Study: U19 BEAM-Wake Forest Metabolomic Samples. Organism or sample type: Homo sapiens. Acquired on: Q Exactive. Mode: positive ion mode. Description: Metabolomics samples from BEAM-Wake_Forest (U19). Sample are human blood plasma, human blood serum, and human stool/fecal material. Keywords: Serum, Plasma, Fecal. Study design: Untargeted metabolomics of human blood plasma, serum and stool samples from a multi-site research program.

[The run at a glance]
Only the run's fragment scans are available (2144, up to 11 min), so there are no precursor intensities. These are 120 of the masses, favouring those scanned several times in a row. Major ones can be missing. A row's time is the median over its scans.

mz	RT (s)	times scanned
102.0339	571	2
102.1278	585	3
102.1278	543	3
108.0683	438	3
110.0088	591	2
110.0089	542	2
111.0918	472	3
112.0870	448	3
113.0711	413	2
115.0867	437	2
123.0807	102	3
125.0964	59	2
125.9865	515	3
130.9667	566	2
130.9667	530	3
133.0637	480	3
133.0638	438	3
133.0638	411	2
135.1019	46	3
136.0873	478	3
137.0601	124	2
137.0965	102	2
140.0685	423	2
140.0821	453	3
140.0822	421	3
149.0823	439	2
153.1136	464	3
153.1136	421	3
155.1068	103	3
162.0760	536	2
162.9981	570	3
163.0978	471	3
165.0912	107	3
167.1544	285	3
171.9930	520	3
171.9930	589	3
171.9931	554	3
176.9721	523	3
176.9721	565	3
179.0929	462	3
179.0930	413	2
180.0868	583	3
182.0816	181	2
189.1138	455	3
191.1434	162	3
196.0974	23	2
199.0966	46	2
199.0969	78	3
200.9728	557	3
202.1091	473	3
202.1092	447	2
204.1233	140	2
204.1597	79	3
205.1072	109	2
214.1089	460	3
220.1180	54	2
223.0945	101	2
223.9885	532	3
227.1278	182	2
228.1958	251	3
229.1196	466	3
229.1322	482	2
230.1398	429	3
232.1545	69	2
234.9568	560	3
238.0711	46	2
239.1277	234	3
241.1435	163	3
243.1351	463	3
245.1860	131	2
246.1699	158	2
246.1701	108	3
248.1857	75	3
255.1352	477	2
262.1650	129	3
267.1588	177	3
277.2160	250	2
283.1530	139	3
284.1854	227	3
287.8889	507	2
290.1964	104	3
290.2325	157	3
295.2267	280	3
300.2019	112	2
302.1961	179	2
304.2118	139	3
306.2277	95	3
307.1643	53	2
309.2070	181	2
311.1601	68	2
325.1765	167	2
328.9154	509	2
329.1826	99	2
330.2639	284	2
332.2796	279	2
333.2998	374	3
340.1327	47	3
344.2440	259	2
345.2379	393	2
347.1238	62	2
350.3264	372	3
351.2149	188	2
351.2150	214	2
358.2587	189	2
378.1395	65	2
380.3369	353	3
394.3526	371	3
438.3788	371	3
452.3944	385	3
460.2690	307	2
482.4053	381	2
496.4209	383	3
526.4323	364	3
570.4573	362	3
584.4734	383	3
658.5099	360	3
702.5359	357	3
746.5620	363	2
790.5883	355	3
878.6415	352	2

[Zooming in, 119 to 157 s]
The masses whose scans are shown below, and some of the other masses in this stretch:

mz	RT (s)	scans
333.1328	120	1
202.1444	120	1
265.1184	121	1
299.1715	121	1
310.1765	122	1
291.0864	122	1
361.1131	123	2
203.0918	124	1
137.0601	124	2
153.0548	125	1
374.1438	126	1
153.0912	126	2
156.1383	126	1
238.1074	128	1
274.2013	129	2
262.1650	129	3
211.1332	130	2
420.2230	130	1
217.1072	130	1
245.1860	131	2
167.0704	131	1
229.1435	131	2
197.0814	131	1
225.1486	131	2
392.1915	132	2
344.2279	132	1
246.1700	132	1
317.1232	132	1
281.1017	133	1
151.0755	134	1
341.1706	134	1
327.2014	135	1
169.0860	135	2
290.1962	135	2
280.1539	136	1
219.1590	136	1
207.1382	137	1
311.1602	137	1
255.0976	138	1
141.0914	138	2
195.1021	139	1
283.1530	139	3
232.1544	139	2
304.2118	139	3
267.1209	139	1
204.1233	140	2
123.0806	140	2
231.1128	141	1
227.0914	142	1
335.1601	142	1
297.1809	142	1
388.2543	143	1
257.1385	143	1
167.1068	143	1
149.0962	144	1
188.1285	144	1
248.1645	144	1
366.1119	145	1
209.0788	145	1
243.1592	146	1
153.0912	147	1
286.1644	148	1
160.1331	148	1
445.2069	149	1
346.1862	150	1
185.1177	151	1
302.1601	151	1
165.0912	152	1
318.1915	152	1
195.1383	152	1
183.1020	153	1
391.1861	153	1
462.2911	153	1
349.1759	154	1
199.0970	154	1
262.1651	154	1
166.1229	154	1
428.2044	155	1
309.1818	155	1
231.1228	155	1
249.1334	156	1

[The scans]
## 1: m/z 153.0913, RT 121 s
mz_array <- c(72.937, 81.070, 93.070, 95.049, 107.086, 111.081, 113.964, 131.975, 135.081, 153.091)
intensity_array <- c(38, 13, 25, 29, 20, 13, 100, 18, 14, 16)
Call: Neutral losses: H2O to 135.081, C2H2O to 111.081, CH2O2 to 107.086, C2H4O2 to 93.070. Ion formula C9H13O2+; adduct and structure open. Some main peaks are unassigned, so the spectrum may be mixed.

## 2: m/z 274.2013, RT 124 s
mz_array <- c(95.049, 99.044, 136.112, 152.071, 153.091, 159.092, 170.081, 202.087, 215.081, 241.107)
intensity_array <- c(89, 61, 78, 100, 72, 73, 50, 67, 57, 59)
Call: Best ion formula, uncertain: C14H28NO4+. Some main peaks are unassigned, so the spectrum may be mixed.

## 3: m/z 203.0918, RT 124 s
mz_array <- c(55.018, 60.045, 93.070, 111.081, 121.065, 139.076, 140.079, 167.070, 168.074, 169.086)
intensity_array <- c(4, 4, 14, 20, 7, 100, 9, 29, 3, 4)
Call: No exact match. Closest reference: Azelaic acid, O=C(O)CCCCCCCC(=O)O ([M+H]+ 189.1121), shifted by +13.9793 (+O -H2). Likely C9H14O5, observed as [M+H]+. The formula is firmer than the structure.

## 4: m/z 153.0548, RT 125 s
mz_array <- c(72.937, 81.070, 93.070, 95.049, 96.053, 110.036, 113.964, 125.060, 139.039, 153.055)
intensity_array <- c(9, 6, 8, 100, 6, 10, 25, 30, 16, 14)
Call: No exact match. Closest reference: 3,4-Dimethoxy-5-hydroxybenzaldehyde, COc1cc(C=O)cc(O)c1OC ([M+H]+ 183.0652), shifted by -30.0106 (-CH2O). So [M+H]+ of C8H8O3. The formula is firmer than the structure.

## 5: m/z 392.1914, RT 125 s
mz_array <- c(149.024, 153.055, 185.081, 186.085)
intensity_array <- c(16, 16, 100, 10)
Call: Ion C17H30NO9+, likely [M+NH4]+ of C17H26O9; structure open. (p = 0.82)

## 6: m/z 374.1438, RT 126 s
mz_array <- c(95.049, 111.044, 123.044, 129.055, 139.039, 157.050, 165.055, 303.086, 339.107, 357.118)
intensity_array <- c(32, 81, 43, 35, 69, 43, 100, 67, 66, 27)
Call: Neutral losses: NH3 to 357.118, H2O + NH3 to 339.107. [M+NH4]+ of C16H20O9; a weak lead is O=C(CCc1ccc(O)c(O)c1)OC1CC(O)(C(=O)O)CC(O)C1O or something close to it. (p = 0.50) Class: Organooxygen compounds.

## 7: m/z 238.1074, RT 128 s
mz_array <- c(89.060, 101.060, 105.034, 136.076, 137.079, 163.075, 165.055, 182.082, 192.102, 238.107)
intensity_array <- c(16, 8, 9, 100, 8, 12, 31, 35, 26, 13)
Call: C12H15NO4, [M+H]+: CCC(=O)NC(Cc1ccc(O)cc1)C(=O)O or an isomer (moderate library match).

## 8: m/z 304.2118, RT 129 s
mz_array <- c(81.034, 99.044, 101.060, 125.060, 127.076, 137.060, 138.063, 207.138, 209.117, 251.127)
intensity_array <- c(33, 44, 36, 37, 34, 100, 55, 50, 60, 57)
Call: A weak lead: CAR 8:0;O, C15H29NO5, [M+H]+. This scan alone may not settle the call. (p = 0.68)

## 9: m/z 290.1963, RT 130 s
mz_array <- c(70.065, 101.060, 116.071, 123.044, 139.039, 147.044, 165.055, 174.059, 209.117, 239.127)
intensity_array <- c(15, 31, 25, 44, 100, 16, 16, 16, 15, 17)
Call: Best ion formula, uncertain: C14H28NO5+. This scan alone may not settle the call. (p = 0.72)

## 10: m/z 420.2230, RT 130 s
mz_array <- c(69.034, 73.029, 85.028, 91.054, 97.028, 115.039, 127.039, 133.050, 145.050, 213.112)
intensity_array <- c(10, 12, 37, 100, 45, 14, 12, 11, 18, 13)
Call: Ion C19H34NO9+, likely [M+NH4]+ of C19H30O9; structure open. (p = 0.92)

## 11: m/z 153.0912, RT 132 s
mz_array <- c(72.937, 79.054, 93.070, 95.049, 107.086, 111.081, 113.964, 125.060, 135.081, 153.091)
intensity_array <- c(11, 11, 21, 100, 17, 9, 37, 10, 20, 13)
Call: Neutral losses: H2O to 135.081, CH2O2 to 107.086, C2H4O2 to 93.070. Ion C9H13O2+, likely [M+H]+ of C9H12O2; structure open. (p = 0.90)

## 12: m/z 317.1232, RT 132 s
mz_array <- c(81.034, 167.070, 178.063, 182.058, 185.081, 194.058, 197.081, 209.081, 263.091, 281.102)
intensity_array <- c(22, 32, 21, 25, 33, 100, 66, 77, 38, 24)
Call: Ion C14H21O8+, likely [M+H]+ of C14H20O8; structure open. (p = 0.95)

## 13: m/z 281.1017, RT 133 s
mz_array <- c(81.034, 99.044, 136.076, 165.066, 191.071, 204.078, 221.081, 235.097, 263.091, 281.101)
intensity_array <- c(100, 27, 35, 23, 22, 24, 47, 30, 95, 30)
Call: Appears at about the same time as scan 12, and the two masses fit one molecule, C14H20O8, as [M+H]+ there and [M+H-2H2O]+ here. So this ion is probably C14H17O6+.

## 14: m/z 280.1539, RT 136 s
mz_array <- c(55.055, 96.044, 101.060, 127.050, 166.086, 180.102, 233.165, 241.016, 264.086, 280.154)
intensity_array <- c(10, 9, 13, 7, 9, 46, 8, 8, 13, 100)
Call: Ion formula C15H22NO4+; adduct and structure open. (p = 0.99)

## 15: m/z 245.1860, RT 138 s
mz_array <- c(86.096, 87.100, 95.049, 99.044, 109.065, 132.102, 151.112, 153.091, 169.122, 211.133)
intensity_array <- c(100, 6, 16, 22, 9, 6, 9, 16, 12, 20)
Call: Ion C12H25N2O3+, likely [M+H]+ of C12H24N2O3; structure open. (p = 1.00). Class: Carboxylic acids and derivatives.
Ranked candidates for C12H24N2O3 [M+H]+:
H-Leu-Ile-OH, CCC(C)C(NC(=O)C(N)CC(C)C)C(=O)O: 0.06
Leucylleucine, CC(C)CC(N)C(=O)NC(CC(C)C)C(=O)O: 0.05
not listed: 0.89

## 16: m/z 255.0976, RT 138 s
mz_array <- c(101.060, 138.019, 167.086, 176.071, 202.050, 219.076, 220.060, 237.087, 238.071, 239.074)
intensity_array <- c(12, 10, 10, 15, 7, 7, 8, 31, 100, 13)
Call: Ion formula C11H15N2O5+; adduct and structure open. (p = 1.00)

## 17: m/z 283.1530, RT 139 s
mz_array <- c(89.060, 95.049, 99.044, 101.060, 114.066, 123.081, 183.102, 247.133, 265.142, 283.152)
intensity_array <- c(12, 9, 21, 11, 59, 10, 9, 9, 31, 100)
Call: Neutral losses: H2O to 265.142, 2 H2O to 247.133. By mass alone: 123.081 C8H11O+, 114.066 C4H8N3O+, 101.060 C5H9O2+, 99.044 C5H7O2+, 89.060 C4H9O2+. Possible markers: 89.060 (polyethylene glycol unit).

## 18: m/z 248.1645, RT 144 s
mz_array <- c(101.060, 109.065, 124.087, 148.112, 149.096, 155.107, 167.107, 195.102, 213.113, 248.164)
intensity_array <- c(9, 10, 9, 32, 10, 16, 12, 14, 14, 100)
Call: Ion formula C15H22NO2+; adduct and structure open. (p = 0.92)

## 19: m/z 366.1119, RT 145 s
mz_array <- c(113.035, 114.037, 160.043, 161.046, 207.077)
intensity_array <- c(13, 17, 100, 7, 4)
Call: Ion C16H20N3O5S+, likely [M+H]+ of C16H19N3O5S; structure open. (p = 0.99). Class: Peptidomimetics.
Ranked candidates for C16H19N3O5S [M+H]+:
amoxicillin diketopiperazine, CC1(C)SC(C2NC(=O)C(c3ccc(O)cc3)NC2=O)NC1C(=O)O: 0.18
not listed: 0.82

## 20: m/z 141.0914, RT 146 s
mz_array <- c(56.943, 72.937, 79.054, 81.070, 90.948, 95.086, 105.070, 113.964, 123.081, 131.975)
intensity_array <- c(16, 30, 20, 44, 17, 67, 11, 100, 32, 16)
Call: Neutral losses: H2O to 123.081, 2 H2O to 105.070, CH2O2 to 95.086, C2H4O2 to 81.070. Ion formula C8H13O2+; adduct and structure open.

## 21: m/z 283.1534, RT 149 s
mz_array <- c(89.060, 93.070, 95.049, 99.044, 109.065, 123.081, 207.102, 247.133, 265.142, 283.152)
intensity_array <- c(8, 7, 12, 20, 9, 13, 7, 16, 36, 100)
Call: Neutral losses: H2O to 265.142, 2 H2O to 247.133. By mass alone: 123.081 C8H11O+, 109.065 C7H9O+, 99.044 C5H7O2+, 95.049 C6H7O+, 89.060 C4H9O2+. Possible markers: 89.060 (polyethylene glycol unit).

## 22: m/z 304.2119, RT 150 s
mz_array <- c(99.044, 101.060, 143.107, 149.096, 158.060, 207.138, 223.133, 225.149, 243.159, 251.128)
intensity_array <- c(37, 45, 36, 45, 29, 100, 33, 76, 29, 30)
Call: Ion C15H30NO5+, likely [M+NH4]+ of C15H26O5; structure open. (p = 0.79)

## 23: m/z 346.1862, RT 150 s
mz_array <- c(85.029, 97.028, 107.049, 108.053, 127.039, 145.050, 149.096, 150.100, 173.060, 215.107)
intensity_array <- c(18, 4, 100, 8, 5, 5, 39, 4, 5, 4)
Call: Likely Rhododendrin, CC(CCc1ccc(O)cc1)OC1OC(CO)C(O)C(O)C1O or a close isomer (C16H24O7, [M+NH4]+). (p = 0.70)

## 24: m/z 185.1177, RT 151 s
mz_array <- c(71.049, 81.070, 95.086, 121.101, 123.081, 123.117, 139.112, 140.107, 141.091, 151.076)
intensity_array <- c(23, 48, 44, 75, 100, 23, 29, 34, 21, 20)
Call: Neutral losses: CH2O2 to 139.112, CH2O2 + H2O to 121.101. Ion C10H17O3+, likely [M+H]+ of C10H16O3; structure open. (p = 0.79)

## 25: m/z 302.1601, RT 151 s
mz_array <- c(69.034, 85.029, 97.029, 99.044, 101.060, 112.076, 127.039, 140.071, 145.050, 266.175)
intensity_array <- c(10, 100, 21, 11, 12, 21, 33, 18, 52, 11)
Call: Ion formula C14H24NO6+; adduct and structure open. (p = 1.00) Class: Organooxygen compounds.

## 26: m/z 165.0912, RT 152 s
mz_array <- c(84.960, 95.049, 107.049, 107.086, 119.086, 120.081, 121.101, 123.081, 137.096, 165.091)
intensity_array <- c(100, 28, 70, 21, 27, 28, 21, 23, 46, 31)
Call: Neutral losses: CO to 137.096, C2H2O to 123.081, CO2 to 121.101, CH2O2 to 119.086. By mass alone: 137.096 C9H13O+, 120.081 C8H10N+, 119.086 C9H11+, 107.049 C7H7O+, 95.049 C6H7O+. Possible markers: 120.081 (phenylalanine immonium).

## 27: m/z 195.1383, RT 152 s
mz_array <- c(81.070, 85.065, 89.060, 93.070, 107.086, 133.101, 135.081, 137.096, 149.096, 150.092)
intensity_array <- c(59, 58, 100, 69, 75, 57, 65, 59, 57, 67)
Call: Neutral losses: C2H6O to 149.096. Ion C12H19O2+, likely [M+H]+ of C12H18O2; structure open. (p = 0.88)

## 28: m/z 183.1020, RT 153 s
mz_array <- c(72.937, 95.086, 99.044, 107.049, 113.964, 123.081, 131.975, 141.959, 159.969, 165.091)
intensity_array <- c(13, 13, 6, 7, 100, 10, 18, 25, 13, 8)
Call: Reads as inorganic or metal-containing ion. (p = 0.80)

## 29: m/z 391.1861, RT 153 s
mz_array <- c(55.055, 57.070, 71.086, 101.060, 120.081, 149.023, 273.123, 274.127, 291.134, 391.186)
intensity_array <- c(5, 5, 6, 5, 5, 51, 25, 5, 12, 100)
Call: By mass alone: 120.081 C8H10N+, 101.060 C5H9O2+, 71.086 C5H11+, 57.070 C4H9+, 55.055 C4H7+. Ranked ion formulas (unconfirmed): C20H27N2O6+, score 0.63. The first would be C20H26N2O6 as [M+H]+.

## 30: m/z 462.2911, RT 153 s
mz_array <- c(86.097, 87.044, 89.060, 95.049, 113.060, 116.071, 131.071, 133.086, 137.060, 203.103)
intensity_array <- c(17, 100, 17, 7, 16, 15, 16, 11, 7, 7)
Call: Ion C19H44NO11+, likely [M+NH4]+ of C19H40O11; structure open. (p = 0.92). Class: Glycerolipids. This scan alone may not settle the call.
Ranked candidates for C19H40O11 [M+NH4]+:
OCCOCCOCCOCCOCC(O)COCCOCCOCCOCCO (in silico): 0.05
OCCOCCOCCOCCOCCOCC(O)COCCOCCOCCO (in silico): 0.05
not listed: 0.90

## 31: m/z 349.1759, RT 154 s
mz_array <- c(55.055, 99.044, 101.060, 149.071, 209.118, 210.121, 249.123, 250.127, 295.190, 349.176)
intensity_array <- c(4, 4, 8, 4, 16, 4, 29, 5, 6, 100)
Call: Ion C18H25N2O5+, likely [M+H]+ of C18H24N2O5; structure open. This scan alone may not settle the call. (p = 0.74)

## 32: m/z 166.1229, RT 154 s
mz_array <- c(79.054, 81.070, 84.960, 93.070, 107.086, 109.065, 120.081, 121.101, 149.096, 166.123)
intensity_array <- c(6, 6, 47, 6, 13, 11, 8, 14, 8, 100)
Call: Neutral losses: NH3 to 149.096, CH3NO to 121.101, C2H6O to 120.081. Ion formula C10H16NO+; adduct and structure open. (p = 0.93)

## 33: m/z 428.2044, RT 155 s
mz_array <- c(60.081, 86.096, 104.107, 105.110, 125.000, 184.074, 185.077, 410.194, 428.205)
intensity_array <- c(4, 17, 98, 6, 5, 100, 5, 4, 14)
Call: Likely the lipid LPC 9:1;O2 (C17H34NO9P, [M+H]+). (p = 0.78)

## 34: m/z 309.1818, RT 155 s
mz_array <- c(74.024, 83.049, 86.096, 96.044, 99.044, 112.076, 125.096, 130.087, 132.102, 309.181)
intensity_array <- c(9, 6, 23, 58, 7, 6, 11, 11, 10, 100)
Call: Best ion formula, uncertain: C16H25N2O4+. This scan alone may not settle the call. (p = 0.65)

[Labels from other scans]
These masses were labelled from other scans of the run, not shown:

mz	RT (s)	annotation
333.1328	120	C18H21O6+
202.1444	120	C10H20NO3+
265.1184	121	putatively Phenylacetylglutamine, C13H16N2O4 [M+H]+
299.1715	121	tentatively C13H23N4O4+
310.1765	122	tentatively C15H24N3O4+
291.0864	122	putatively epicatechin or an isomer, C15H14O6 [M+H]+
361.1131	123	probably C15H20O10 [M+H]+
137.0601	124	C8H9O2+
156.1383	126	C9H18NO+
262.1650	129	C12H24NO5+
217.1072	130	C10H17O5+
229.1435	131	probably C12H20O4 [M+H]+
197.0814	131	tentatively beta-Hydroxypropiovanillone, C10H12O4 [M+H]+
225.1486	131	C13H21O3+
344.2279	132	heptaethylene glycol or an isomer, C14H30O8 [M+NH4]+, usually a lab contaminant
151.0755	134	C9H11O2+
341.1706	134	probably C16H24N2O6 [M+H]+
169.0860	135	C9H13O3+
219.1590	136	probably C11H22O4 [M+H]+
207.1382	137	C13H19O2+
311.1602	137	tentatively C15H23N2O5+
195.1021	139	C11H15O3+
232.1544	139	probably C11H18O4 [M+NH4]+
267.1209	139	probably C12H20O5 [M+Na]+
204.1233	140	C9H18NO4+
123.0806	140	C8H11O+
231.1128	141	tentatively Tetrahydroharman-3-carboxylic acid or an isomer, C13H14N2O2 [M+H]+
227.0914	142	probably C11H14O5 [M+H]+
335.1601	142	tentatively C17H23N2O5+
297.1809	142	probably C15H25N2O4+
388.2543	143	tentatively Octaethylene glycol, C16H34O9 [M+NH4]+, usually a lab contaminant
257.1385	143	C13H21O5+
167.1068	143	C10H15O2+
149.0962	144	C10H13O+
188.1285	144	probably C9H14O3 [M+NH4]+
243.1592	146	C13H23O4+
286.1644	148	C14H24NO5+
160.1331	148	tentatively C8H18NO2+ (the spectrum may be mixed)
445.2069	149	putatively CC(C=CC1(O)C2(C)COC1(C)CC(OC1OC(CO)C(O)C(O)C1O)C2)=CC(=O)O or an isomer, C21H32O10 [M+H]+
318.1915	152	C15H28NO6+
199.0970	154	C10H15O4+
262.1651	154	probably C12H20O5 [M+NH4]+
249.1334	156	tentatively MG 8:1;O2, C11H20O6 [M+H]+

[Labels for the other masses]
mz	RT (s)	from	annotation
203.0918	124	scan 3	probably C9H14O5 [M+H]+
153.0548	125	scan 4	probably C8H8O3 [M+H]+
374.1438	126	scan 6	tentatively O=C(CCc1ccc(O)c(O)c1)OC1CC(O)(C(=O)O)CC(O)C1O or an isomer, C16H20O9 [M+NH4]+
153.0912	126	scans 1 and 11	probably C9H12O2 [M+H]+
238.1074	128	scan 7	tentatively CCC(=O)NC(Cc1ccc(O)cc1)C(=O)O or an isomer, C12H15NO4 [M+H]+
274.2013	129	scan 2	tentatively C14H28NO4+ (the spectrum may be mixed)
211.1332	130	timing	probably [M+H-H2O]+ of the molecule that gives 229.1435 (C12H20O4)
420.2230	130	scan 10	probably C19H30O9 [M+NH4]+
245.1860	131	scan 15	probably C12H24N2O3 [M+H]+
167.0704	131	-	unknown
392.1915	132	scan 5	probably C17H26O9 [M+NH4]+
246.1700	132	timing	probably [M+NH4]+ of the molecule that gives 229.1435 (C12H20O4)
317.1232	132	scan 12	probably C14H20O8 [M+H]+
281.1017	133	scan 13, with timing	probably [M+H-2H2O]+ of the molecule that gives 317.1232 (C14H20O8)
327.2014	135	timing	probably [M+H]+ of the molecule that gives 344.2279 (heptaethylene glycol or an isomer), usually a lab contaminant
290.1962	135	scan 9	tentatively C14H28NO5+
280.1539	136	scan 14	C15H22NO4+
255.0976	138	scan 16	C11H15N2O5+
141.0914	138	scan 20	probably C8H13O2+
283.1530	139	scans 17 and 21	unknown
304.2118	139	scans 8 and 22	tentatively CAR 8:0;O, C15H29NO5 [M+H]+
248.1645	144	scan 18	C15H22NO2+
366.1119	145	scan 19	probably C16H19N3O5S [M+H]+
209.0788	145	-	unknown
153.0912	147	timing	probably [M+H-H2O]+ of the molecule that gives 188.1285 (C9H14O3)
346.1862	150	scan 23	likely Rhododendrin or an isomer, C16H24O7 [M+NH4]+
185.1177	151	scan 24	probably C10H16O3 [M+H]+
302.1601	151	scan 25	C14H24NO6+
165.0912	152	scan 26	unknown
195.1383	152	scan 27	probably C12H18O2 [M+H]+
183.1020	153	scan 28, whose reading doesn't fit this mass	unknown
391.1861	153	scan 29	unknown
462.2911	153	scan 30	probably C19H40O11 [M+NH4]+
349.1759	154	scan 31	probably C18H24N2O5 [M+H]+
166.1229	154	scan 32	C10H16NO+
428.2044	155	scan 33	likely LPC 9:1;O2, C17H34NO9P [M+H]+
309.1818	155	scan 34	tentatively C16H25N2O4+
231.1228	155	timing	probably [M+H-H2O]+ of the molecule that gives 249.1334 (tentatively MG 8:1;O2)

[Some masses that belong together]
- At 131 s, 3 masses probably come from one molecule, C12H20O4: 229.1435 [M+H]+, 246.1700 [M+NH4]+ and 211.1332 [M+H-H2O]+.
- At 132 s, 2 masses probably come from one molecule, heptaethylene glycol or an isomer (C14H30O8), usually a lab contaminant: 344.2279 [M+NH4]+ and 327.2014 [M+H]+.
- At 132 s, 2 masses probably come from one molecule, C14H20O8: 317.1232 [M+H]+ and 281.1017 [M+H-2H2O]+.
- At 144 s, 2 masses probably come from one molecule, C9H14O3: 188.1285 [M+NH4]+ and 153.0912 [M+H-H2O]+.
- At 156 s, 2 masses probably come from one molecule, tentatively MG 8:1;O2 (C11H20O6): 249.1334 [M+H]+ and 231.1228 [M+H-H2O]+.